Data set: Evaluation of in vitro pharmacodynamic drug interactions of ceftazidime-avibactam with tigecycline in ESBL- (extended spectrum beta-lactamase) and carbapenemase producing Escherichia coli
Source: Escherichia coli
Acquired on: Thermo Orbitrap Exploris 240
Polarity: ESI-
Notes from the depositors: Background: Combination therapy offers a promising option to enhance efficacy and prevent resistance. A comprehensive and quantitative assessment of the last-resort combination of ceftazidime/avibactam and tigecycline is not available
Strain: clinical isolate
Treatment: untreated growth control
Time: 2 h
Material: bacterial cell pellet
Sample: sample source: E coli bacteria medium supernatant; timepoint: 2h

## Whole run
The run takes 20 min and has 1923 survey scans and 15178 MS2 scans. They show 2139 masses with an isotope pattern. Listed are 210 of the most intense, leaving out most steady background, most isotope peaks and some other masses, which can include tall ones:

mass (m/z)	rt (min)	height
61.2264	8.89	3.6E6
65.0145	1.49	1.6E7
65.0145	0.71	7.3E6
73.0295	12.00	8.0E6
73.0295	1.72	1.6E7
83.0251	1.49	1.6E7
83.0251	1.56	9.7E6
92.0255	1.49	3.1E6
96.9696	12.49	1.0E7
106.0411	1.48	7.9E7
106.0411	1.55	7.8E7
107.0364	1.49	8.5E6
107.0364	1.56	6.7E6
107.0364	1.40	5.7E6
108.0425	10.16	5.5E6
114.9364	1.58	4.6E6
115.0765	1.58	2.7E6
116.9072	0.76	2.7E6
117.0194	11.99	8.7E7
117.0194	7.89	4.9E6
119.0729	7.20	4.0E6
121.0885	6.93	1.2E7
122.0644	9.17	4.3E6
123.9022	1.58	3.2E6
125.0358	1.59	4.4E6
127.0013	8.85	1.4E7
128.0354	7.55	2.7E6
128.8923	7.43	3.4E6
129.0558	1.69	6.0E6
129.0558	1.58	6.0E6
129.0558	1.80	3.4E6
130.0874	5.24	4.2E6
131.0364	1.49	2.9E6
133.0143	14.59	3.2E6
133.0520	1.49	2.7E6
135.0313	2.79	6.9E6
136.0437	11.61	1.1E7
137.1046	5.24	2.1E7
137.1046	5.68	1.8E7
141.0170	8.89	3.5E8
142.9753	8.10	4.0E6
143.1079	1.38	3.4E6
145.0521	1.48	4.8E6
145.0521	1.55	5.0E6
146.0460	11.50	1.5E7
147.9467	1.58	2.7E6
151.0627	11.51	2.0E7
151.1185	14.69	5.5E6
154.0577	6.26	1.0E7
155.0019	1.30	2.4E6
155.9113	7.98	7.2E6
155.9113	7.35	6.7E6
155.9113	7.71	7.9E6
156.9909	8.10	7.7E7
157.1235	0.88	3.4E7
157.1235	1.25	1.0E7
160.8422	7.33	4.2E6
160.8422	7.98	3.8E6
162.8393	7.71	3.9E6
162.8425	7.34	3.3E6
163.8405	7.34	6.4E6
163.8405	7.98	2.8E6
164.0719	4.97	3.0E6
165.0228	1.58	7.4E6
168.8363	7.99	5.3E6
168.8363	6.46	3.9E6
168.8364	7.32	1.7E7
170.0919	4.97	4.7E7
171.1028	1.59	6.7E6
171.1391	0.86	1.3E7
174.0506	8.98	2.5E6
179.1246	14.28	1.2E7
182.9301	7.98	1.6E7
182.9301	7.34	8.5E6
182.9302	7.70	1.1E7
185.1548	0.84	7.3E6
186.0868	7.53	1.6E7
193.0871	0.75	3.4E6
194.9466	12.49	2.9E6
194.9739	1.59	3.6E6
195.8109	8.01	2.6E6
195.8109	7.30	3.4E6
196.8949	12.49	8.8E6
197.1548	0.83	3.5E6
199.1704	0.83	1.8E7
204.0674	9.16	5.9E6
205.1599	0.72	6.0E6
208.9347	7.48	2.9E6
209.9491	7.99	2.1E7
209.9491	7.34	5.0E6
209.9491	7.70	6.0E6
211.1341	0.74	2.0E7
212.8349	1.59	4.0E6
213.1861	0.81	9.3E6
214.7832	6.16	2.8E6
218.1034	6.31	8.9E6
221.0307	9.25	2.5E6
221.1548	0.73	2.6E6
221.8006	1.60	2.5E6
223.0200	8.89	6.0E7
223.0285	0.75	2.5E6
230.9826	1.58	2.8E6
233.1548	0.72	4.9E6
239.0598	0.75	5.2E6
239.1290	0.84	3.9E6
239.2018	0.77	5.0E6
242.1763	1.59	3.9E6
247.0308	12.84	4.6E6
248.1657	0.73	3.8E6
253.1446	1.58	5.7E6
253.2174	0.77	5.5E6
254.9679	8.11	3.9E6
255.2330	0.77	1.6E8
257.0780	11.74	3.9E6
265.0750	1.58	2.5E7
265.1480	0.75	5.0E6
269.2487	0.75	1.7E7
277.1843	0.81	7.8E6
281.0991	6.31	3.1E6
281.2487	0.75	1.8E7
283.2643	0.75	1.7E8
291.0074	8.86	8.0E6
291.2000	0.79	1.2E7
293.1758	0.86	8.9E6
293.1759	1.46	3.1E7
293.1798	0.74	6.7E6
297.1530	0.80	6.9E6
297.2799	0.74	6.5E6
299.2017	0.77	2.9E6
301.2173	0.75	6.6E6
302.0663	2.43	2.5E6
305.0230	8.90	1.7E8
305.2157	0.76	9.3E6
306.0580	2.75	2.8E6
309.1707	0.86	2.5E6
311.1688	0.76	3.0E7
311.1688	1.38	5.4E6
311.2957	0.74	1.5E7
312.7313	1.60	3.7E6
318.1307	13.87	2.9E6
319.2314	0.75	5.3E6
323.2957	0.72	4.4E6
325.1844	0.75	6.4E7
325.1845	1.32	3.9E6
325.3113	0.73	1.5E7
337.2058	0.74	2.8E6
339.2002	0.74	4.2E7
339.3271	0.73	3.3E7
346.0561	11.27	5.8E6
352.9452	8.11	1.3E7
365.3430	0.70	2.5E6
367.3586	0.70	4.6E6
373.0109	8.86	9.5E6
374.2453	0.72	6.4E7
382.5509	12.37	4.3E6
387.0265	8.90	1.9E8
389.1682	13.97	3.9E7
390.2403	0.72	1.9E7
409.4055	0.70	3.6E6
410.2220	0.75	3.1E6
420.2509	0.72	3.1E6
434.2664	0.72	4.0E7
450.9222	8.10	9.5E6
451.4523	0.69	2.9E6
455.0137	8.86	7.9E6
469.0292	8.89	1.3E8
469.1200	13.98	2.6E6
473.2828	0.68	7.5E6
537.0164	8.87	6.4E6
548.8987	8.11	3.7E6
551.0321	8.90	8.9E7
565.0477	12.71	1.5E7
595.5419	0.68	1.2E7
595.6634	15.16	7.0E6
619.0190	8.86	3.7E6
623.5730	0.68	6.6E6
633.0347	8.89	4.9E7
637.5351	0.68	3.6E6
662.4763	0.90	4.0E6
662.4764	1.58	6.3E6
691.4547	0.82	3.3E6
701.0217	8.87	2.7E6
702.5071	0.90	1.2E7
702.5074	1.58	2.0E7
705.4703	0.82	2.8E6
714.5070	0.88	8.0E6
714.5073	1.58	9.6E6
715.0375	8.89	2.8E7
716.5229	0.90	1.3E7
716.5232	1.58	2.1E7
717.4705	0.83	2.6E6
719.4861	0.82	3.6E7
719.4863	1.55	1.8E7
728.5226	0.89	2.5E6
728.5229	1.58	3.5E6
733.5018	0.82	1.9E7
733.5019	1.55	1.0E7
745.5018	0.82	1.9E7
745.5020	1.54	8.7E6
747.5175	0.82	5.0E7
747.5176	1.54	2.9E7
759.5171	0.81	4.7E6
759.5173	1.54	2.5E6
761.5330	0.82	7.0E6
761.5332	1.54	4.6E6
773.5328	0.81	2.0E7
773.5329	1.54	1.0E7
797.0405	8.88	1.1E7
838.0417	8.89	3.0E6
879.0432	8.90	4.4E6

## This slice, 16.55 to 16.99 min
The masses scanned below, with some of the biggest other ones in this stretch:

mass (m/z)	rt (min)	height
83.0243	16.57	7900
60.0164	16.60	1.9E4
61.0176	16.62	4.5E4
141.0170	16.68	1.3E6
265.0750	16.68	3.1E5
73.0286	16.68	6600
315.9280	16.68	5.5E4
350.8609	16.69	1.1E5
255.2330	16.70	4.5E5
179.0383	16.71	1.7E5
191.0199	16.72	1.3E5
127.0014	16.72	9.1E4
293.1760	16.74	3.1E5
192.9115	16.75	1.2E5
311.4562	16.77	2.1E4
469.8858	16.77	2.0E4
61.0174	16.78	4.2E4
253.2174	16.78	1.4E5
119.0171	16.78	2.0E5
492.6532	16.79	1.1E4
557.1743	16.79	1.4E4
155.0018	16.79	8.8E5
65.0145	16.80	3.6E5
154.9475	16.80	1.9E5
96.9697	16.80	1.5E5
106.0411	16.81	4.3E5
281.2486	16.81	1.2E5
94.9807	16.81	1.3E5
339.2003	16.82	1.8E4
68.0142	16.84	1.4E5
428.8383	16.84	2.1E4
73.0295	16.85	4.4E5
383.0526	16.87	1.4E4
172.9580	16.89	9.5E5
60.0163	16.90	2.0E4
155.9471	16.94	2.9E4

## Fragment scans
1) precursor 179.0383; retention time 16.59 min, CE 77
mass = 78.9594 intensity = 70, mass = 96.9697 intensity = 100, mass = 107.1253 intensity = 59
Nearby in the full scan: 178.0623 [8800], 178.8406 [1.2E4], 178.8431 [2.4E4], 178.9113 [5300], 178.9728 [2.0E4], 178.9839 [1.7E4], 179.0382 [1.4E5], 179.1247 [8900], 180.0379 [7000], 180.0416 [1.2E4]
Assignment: Ion formula probably C6H11O4S-. A better scan would help confirm this. Some main peaks are unassigned, so the spectrum may be mixed.

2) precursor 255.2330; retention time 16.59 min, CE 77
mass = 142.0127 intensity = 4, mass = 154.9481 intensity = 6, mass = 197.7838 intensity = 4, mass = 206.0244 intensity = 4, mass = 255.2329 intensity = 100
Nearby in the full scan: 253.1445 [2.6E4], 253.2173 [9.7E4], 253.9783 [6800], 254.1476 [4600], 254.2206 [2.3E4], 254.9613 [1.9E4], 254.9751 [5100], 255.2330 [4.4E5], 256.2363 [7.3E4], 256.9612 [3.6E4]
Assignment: The ion is C16H31O2-.

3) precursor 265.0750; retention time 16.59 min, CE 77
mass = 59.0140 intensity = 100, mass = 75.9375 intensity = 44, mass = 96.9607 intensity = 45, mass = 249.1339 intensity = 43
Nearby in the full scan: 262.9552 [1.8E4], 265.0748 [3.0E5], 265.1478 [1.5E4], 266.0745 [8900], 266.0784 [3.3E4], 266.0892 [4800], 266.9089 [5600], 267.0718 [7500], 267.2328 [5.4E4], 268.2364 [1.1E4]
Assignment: Ion formula probably C10H17O6S-.

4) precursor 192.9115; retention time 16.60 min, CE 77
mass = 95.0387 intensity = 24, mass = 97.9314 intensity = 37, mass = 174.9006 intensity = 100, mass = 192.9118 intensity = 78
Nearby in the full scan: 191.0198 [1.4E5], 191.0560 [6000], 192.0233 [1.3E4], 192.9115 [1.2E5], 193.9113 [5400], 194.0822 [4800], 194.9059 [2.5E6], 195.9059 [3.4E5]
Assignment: Reads as inorganic or metal-containing ion.

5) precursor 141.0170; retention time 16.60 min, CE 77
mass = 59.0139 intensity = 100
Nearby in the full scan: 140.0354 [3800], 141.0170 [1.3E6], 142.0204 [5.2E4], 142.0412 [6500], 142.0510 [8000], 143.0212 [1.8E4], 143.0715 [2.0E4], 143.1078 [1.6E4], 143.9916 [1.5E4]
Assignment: Ion formula probably C4H6NaO4-. This ion alone may not settle the call.

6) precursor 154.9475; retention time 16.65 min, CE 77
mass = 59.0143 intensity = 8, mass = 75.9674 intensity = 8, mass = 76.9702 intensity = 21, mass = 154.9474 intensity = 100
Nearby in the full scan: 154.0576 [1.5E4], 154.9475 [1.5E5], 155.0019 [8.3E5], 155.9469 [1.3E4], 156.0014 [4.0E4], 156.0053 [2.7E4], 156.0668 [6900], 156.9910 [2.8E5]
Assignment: Ion formula probably C2H3O4S2-. A better scan would help confirm this. The spectrum may be mixed.

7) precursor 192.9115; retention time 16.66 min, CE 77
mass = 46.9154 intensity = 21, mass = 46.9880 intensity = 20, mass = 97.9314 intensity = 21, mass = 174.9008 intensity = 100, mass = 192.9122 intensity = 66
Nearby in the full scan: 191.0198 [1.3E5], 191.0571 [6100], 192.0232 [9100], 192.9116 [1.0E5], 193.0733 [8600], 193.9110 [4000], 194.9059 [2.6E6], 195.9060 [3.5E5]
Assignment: Reads as inorganic or metal-containing ion.

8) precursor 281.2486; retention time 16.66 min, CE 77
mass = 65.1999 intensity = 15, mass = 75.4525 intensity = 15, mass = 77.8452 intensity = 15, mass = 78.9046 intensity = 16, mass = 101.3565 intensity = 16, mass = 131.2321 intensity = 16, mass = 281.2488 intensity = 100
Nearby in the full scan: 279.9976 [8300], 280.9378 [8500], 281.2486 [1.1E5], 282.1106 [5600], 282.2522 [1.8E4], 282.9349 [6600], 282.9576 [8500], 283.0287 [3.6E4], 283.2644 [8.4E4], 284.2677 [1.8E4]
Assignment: The ion is C18H33O2-. A better scan would help confirm this.

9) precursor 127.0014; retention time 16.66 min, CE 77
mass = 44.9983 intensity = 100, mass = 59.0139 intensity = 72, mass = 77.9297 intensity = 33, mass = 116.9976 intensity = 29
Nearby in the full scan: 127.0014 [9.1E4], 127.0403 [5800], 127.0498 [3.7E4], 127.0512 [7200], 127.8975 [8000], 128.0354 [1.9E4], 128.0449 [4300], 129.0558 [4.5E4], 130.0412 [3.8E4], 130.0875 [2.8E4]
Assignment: Likely salt cluster ion: C3H4O4Na-. A better scan would help confirm this.

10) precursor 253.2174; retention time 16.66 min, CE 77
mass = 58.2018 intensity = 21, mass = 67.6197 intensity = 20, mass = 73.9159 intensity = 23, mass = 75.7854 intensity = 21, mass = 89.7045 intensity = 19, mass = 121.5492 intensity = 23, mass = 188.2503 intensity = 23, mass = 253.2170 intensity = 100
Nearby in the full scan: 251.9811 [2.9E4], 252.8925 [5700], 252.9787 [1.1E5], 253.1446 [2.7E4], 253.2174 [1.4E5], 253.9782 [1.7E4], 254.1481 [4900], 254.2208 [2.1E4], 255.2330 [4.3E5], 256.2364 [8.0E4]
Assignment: The ion is C16H29O2-. A better scan would help confirm this. Some main peaks are unassigned, so the spectrum may be mixed. The spectrum may be mixed.

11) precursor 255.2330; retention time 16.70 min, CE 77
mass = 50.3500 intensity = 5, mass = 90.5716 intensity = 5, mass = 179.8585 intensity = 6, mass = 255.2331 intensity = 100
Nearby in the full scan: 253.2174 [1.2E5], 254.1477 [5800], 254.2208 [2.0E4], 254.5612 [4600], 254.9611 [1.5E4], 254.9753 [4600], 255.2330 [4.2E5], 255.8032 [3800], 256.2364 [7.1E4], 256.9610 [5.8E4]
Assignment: Ion formula probably C16H31O2-. A better scan would help confirm this.

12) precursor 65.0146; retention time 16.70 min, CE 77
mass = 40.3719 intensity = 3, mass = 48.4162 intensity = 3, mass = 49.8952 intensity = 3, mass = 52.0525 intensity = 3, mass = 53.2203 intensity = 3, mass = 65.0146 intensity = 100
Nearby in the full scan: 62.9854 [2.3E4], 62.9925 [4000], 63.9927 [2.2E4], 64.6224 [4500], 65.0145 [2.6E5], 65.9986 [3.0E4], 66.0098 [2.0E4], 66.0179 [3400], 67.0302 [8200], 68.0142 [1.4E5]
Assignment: Ion formula probably C3HN2-. A better scan would help confirm this.

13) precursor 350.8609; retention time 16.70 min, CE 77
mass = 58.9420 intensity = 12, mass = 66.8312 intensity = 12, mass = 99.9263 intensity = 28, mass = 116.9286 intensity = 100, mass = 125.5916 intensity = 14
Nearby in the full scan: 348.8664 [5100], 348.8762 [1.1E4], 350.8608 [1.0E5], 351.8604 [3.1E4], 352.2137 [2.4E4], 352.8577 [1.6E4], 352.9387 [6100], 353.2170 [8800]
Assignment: Reads as inorganic or metal-containing ion. A better scan would help confirm this.

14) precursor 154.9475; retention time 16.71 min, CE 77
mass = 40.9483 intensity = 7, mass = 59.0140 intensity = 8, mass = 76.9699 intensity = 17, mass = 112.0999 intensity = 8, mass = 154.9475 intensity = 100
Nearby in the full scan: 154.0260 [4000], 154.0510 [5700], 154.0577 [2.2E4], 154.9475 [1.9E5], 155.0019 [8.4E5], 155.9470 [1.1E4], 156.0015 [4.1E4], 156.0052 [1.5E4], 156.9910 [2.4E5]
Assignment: Ion formula probably C2H3O4S2-. A better scan would help confirm this. The spectrum may be mixed.

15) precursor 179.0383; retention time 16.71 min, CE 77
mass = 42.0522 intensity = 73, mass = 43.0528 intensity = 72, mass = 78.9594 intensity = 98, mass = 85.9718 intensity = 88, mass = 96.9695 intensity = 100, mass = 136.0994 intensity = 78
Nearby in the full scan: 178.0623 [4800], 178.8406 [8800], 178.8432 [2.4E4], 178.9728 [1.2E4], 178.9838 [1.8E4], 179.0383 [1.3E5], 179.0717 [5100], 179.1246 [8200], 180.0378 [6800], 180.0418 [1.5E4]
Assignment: Reads as inorganic or metal-containing ion. A better scan would help confirm this.

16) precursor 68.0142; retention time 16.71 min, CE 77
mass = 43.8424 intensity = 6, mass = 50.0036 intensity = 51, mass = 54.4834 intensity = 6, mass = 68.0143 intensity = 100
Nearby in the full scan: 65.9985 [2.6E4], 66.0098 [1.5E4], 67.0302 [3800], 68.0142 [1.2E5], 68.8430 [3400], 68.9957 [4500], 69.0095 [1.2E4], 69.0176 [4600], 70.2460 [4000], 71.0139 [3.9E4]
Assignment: Likely formula C3H3NO ([M-H]-, ion C3H2NO-). A better scan would help confirm this.

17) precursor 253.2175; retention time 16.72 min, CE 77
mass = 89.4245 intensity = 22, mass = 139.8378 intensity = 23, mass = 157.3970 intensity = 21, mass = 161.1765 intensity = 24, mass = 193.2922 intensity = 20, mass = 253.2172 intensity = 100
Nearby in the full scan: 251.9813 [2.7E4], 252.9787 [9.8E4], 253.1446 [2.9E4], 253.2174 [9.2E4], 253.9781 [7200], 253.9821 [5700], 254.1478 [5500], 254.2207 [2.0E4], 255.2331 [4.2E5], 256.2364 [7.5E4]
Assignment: Ion formula probably C16H29O2-. A better scan would help confirm this. Some main peaks are unassigned, so the spectrum may be mixed. The spectrum may be mixed.

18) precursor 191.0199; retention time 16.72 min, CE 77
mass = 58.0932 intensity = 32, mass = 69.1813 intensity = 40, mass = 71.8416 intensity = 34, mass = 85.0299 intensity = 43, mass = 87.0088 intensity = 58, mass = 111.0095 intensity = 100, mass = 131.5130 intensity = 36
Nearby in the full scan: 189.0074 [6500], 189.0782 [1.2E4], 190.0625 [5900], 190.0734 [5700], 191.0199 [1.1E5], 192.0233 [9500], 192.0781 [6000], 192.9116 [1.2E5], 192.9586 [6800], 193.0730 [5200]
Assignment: Tentatively Citric acid, O=C(O)CC(O)(CC(=O)O)C(=O)O (C6H8O7, [M-H]-). Likely class: Carboxylic acids and derivatives.
Ranked candidates for C6H8O7 [M-H]-: Citric acid, O=C(O)CC(O)(CC(=O)O)C(=O)O: 0.53 | not listed: 0.47

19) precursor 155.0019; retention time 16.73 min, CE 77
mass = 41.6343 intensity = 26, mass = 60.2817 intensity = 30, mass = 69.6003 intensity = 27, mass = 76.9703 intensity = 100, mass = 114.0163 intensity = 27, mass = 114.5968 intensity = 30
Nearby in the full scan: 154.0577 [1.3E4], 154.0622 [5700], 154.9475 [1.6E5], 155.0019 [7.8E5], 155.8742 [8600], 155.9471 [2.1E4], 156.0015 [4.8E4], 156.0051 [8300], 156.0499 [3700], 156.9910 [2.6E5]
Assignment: The ion is C3H7O5S-. A better scan would help confirm this.

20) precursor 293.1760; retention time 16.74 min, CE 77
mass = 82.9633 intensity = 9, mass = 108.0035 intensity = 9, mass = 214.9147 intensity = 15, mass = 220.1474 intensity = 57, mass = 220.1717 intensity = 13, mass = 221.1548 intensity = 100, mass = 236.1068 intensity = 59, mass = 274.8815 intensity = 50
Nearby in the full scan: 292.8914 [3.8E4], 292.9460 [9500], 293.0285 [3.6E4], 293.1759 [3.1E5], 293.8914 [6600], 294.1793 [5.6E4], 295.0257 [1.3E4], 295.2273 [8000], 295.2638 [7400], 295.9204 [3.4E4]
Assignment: The ion is C17H25O4-. A better scan would help confirm this.
Ranked candidates for C17H26O4 [M-H]-: Embelin, CCCCCCCC=CCCc1c(O)c(O)cc(O)c1O: 0.37 | not listed: 0.63

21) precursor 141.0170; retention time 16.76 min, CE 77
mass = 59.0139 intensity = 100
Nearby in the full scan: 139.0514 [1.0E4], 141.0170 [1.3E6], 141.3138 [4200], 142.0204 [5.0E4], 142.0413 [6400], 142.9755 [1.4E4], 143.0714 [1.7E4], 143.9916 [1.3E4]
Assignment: Ion formula probably C4H6NaO4-. This ion alone may not settle the call.

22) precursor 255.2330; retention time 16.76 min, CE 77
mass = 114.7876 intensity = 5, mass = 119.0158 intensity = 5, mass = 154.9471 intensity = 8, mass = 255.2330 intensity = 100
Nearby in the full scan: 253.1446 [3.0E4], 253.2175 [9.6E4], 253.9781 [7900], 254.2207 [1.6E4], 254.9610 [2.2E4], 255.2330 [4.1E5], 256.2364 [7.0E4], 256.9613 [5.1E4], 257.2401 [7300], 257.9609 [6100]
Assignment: The ion is C16H31O2-. A better scan would help confirm this.

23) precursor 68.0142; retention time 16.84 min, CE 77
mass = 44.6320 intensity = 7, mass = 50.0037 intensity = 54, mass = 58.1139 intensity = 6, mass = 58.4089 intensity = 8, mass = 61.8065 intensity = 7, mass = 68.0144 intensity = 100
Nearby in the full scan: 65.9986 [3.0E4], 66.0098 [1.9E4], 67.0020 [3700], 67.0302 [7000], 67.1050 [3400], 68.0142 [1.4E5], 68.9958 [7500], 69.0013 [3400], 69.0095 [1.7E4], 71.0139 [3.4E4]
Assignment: Likely formula C3H3NO ([M-H]-, ion C3H2NO-). A better scan would help confirm this.

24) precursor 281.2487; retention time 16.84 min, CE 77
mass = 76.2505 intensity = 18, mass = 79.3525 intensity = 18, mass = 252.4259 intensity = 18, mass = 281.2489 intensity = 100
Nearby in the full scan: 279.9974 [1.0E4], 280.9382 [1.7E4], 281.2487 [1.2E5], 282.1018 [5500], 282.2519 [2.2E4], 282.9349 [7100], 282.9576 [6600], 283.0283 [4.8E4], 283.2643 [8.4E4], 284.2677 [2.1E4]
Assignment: The ion is C18H33O2-. A better scan would help confirm this.

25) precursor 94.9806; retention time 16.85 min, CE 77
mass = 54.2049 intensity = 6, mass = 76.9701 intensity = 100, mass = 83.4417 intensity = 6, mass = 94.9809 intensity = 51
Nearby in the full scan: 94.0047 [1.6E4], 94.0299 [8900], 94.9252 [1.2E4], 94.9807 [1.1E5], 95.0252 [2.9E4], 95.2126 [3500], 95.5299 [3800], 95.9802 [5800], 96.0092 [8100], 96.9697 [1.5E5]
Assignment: The ion is CH3O3S-. A better scan would help confirm this.
Ranked candidates for CH4O3S [M-H]-: C=S(=O)(O)O: 0.11 | Methanesulfonic acid, CS(=O)(=O)O: 0.06 | hydroxymethanesulfinic acid, O=S(O)CO: 0.03 | not listed: 0.80

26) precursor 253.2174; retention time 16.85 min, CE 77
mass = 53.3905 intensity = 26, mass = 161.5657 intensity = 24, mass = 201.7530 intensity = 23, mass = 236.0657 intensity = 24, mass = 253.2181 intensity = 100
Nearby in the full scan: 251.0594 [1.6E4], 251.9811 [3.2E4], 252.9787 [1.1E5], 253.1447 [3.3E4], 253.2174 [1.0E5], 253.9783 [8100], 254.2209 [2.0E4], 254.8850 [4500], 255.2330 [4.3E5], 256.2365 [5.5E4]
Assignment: The ion is C16H29O2-. A better scan would help confirm this. The spectrum may be mixed.

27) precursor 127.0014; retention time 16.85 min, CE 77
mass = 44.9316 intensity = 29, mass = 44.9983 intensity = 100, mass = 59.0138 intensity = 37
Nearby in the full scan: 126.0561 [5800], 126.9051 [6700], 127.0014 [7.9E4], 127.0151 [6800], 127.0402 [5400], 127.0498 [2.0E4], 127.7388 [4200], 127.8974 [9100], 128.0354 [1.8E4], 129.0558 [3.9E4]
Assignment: Likely salt cluster ion: C3H4O4Na-.

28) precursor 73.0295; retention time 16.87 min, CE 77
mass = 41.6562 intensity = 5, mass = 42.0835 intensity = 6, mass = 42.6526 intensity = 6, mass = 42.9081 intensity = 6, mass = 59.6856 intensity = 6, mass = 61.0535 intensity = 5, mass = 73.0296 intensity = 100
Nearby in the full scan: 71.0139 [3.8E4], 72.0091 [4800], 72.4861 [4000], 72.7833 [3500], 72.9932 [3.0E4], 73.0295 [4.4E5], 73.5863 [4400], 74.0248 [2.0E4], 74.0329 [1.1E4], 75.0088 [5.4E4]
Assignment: The ion is C3H5O2-. A better scan would help confirm this.

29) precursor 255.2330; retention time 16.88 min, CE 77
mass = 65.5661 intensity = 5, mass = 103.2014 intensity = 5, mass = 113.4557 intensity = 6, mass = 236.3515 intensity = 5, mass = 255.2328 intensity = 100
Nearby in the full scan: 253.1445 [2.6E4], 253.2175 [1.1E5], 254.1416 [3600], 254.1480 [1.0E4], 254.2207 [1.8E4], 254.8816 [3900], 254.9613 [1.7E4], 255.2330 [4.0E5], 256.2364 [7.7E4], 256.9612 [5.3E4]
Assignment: The ion is C16H31O2-. A better scan would help confirm this.

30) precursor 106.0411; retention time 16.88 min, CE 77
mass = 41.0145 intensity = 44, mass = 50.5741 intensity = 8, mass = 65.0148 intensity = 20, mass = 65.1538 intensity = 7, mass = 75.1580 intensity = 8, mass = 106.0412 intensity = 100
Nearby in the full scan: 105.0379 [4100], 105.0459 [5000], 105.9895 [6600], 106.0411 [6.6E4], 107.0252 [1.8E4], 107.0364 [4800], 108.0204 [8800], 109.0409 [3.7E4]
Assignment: Likely formula C5H5N3 ([M-H]-, ion C5H4N3-).
Ranked candidates for C5H5N3 [M-H]-: 5-ethynyl-1H-imidazol-2-amine, C#Cc1cnc(N)[nH]1: 0.10 | CC(CC#N)=NC#N (in silico): 0.04 | not listed: 0.86

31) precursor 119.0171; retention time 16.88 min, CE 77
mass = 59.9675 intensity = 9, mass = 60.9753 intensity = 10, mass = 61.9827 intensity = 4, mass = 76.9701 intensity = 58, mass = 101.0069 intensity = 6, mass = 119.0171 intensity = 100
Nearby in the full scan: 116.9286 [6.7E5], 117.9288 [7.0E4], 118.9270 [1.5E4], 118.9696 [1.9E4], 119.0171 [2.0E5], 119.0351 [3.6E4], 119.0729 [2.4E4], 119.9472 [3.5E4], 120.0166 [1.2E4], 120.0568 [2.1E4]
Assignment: Ion formula probably C4H7O2S-. Likely class: Sulfonyls.

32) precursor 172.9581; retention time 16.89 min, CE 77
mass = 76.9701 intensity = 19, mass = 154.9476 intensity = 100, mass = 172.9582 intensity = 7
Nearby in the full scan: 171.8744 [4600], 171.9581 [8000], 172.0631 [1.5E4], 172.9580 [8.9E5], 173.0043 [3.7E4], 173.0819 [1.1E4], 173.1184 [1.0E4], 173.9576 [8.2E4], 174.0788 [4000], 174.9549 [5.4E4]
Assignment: Reads as inorganic or metal-containing ion.

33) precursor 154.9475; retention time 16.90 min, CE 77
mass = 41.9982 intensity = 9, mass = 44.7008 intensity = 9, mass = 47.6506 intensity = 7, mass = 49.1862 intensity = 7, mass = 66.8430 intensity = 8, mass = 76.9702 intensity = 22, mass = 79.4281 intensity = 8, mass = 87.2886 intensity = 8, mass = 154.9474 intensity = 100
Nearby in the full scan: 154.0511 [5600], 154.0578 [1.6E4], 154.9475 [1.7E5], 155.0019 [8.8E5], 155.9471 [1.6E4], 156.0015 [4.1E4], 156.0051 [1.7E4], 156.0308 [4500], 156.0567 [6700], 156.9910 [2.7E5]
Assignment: The ion is C2H3O4S2-. A better scan would help confirm this. The spectrum may be mixed.

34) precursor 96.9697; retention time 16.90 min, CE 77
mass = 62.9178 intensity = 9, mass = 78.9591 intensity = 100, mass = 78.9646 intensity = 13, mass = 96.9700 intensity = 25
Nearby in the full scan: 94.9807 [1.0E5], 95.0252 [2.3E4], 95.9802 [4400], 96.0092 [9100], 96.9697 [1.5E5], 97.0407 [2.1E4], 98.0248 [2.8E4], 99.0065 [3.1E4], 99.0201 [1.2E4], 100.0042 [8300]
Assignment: Ion formula probably CH2ClO3-.
Ranked candidates for CH3ClO3 [M-H]-: chloromethanetriol, OC(O)(O)Cl: 0.37 | not listed: 0.63

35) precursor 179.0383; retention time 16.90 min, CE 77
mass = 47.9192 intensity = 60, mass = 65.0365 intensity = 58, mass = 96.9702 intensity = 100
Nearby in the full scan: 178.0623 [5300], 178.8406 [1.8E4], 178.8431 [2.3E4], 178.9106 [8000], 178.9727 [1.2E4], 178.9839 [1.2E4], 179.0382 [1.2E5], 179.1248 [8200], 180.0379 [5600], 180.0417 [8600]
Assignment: Ion formula probably C6H11O4S-. A better scan would help confirm this. Some main peaks are unassigned, so the spectrum may be mixed.

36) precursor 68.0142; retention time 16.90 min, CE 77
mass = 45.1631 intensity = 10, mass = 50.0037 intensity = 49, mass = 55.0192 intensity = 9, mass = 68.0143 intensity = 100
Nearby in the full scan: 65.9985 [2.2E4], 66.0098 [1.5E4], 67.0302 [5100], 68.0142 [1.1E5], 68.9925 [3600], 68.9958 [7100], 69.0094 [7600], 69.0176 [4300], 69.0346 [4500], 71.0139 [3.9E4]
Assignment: Likely formula C3H3NO ([M-H]-, ion C3H2NO-).

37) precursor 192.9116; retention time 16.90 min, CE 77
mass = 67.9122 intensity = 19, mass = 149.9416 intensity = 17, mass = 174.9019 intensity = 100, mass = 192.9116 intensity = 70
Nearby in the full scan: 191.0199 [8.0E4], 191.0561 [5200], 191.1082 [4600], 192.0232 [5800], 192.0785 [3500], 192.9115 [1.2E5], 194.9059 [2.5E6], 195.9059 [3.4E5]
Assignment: Reads as inorganic or metal-containing ion. A better scan would help confirm this.

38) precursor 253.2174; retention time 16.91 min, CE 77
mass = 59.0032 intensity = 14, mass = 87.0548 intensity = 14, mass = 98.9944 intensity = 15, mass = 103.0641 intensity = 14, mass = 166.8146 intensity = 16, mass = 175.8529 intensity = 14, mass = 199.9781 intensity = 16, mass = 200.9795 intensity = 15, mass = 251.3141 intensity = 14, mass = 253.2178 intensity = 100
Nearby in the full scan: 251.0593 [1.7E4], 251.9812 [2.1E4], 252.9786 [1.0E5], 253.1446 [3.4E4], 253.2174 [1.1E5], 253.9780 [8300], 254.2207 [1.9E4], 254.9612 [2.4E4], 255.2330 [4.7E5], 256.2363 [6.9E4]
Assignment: Ion formula probably C16H29O2-. Some main peaks are unassigned, so the spectrum may be mixed. The spectrum may be mixed.

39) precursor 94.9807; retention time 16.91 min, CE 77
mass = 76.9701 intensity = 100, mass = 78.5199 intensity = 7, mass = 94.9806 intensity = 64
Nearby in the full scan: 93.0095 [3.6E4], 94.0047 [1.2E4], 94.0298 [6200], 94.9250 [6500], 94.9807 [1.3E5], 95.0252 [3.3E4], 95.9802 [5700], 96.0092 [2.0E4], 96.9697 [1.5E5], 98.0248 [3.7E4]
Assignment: The ion is CH3O3S-. A better scan would help confirm this.
Ranked candidates for CH4O3S [M-H]-: Methanesulfonic acid, CS(=O)(=O)O: 0.26 | C=S(=O)(O)O: 0.04 | not listed: 0.70

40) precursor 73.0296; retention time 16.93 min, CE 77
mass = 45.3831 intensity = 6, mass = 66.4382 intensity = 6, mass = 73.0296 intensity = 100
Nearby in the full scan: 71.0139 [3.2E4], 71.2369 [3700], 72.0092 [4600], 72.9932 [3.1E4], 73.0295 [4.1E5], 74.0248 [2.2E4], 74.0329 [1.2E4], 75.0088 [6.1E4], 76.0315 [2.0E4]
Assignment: The ion is C3H5O2-. A better scan would help confirm this.

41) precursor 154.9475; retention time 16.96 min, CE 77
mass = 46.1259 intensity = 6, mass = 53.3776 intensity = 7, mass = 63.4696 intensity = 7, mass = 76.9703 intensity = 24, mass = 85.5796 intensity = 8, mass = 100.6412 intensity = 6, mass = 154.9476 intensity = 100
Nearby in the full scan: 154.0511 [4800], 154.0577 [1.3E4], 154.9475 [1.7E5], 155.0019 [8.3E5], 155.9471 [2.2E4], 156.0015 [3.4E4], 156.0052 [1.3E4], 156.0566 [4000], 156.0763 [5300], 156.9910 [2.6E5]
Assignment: The ion is C2H3O4S2-. A better scan would help confirm this. The spectrum may be mixed.

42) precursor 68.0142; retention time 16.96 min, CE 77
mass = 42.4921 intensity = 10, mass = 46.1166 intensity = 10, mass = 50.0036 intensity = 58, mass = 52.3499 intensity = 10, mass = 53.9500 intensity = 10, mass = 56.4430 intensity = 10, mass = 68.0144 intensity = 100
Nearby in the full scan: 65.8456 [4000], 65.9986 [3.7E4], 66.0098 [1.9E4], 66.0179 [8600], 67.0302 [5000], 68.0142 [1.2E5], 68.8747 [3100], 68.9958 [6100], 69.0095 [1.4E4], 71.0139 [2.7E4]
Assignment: Likely formula C3H3NO ([M-H]-, ion C3H2NO-).

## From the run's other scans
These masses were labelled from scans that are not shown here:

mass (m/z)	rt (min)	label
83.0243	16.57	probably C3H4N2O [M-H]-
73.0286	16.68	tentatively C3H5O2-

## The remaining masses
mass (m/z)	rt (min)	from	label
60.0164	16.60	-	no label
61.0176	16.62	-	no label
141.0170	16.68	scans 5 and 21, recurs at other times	tentatively C4H6NaO4- (perhaps background, or a peak's tail)
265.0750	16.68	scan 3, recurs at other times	tentatively C10H17O6S- (perhaps background, or a peak's tail)
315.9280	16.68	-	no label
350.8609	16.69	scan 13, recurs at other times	probably an inorganic or metal-containing ion (perhaps background, or a peak's tail)
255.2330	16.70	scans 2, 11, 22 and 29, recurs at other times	probably C16H31O2- (perhaps background, or a peak's tail)
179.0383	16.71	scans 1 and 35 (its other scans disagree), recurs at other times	tentatively C6H11O4S- (the spectrum may be mixed) (perhaps background, or a peak's tail)
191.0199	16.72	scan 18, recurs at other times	tentatively Citric acid, C6H8O7 [M-H]- (perhaps background, or a peak's tail)
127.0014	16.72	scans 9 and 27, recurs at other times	probably a salt cluster ion (perhaps background, or a peak's tail)
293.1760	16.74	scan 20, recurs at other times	probably C17H25O4- (perhaps background, or a peak's tail)
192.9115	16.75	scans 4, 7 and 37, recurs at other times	probably an inorganic or metal-containing ion (perhaps background, or a peak's tail)
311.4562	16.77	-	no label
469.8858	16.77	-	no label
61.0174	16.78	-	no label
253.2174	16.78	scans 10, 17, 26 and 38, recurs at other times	probably C16H29O2- (the spectrum may be mixed) (perhaps background, or a peak's tail)
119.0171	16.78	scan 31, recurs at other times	tentatively C4H7O2S- (perhaps background, or a peak's tail)
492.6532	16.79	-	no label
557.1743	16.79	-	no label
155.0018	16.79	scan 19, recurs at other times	probably C3H7O5S- (perhaps background, or a peak's tail)
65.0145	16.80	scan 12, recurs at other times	tentatively C3HN2- (perhaps background, or a peak's tail)
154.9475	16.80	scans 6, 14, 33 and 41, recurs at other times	tentatively C2H3O4S2- (the spectrum may be mixed) (perhaps background, or a peak's tail)
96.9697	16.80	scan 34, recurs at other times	tentatively CH2ClO3- (perhaps background, or a peak's tail)
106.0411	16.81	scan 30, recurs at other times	probably C5H5N3 [M-H]- (perhaps background, or a peak's tail)
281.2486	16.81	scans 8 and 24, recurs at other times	probably C18H33O2- (perhaps background, or a peak's tail)
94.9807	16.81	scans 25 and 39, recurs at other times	probably CH3O3S- (perhaps background, or a peak's tail)
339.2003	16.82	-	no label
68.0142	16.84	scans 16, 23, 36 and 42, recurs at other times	probably C3H3NO [M-H]- (perhaps background, or a peak's tail)
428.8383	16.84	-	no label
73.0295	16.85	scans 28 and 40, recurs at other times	probably C3H5O2- (perhaps background, or a peak's tail)
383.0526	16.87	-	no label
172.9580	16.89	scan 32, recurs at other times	probably an inorganic or metal-containing ion (perhaps background, or a peak's tail)
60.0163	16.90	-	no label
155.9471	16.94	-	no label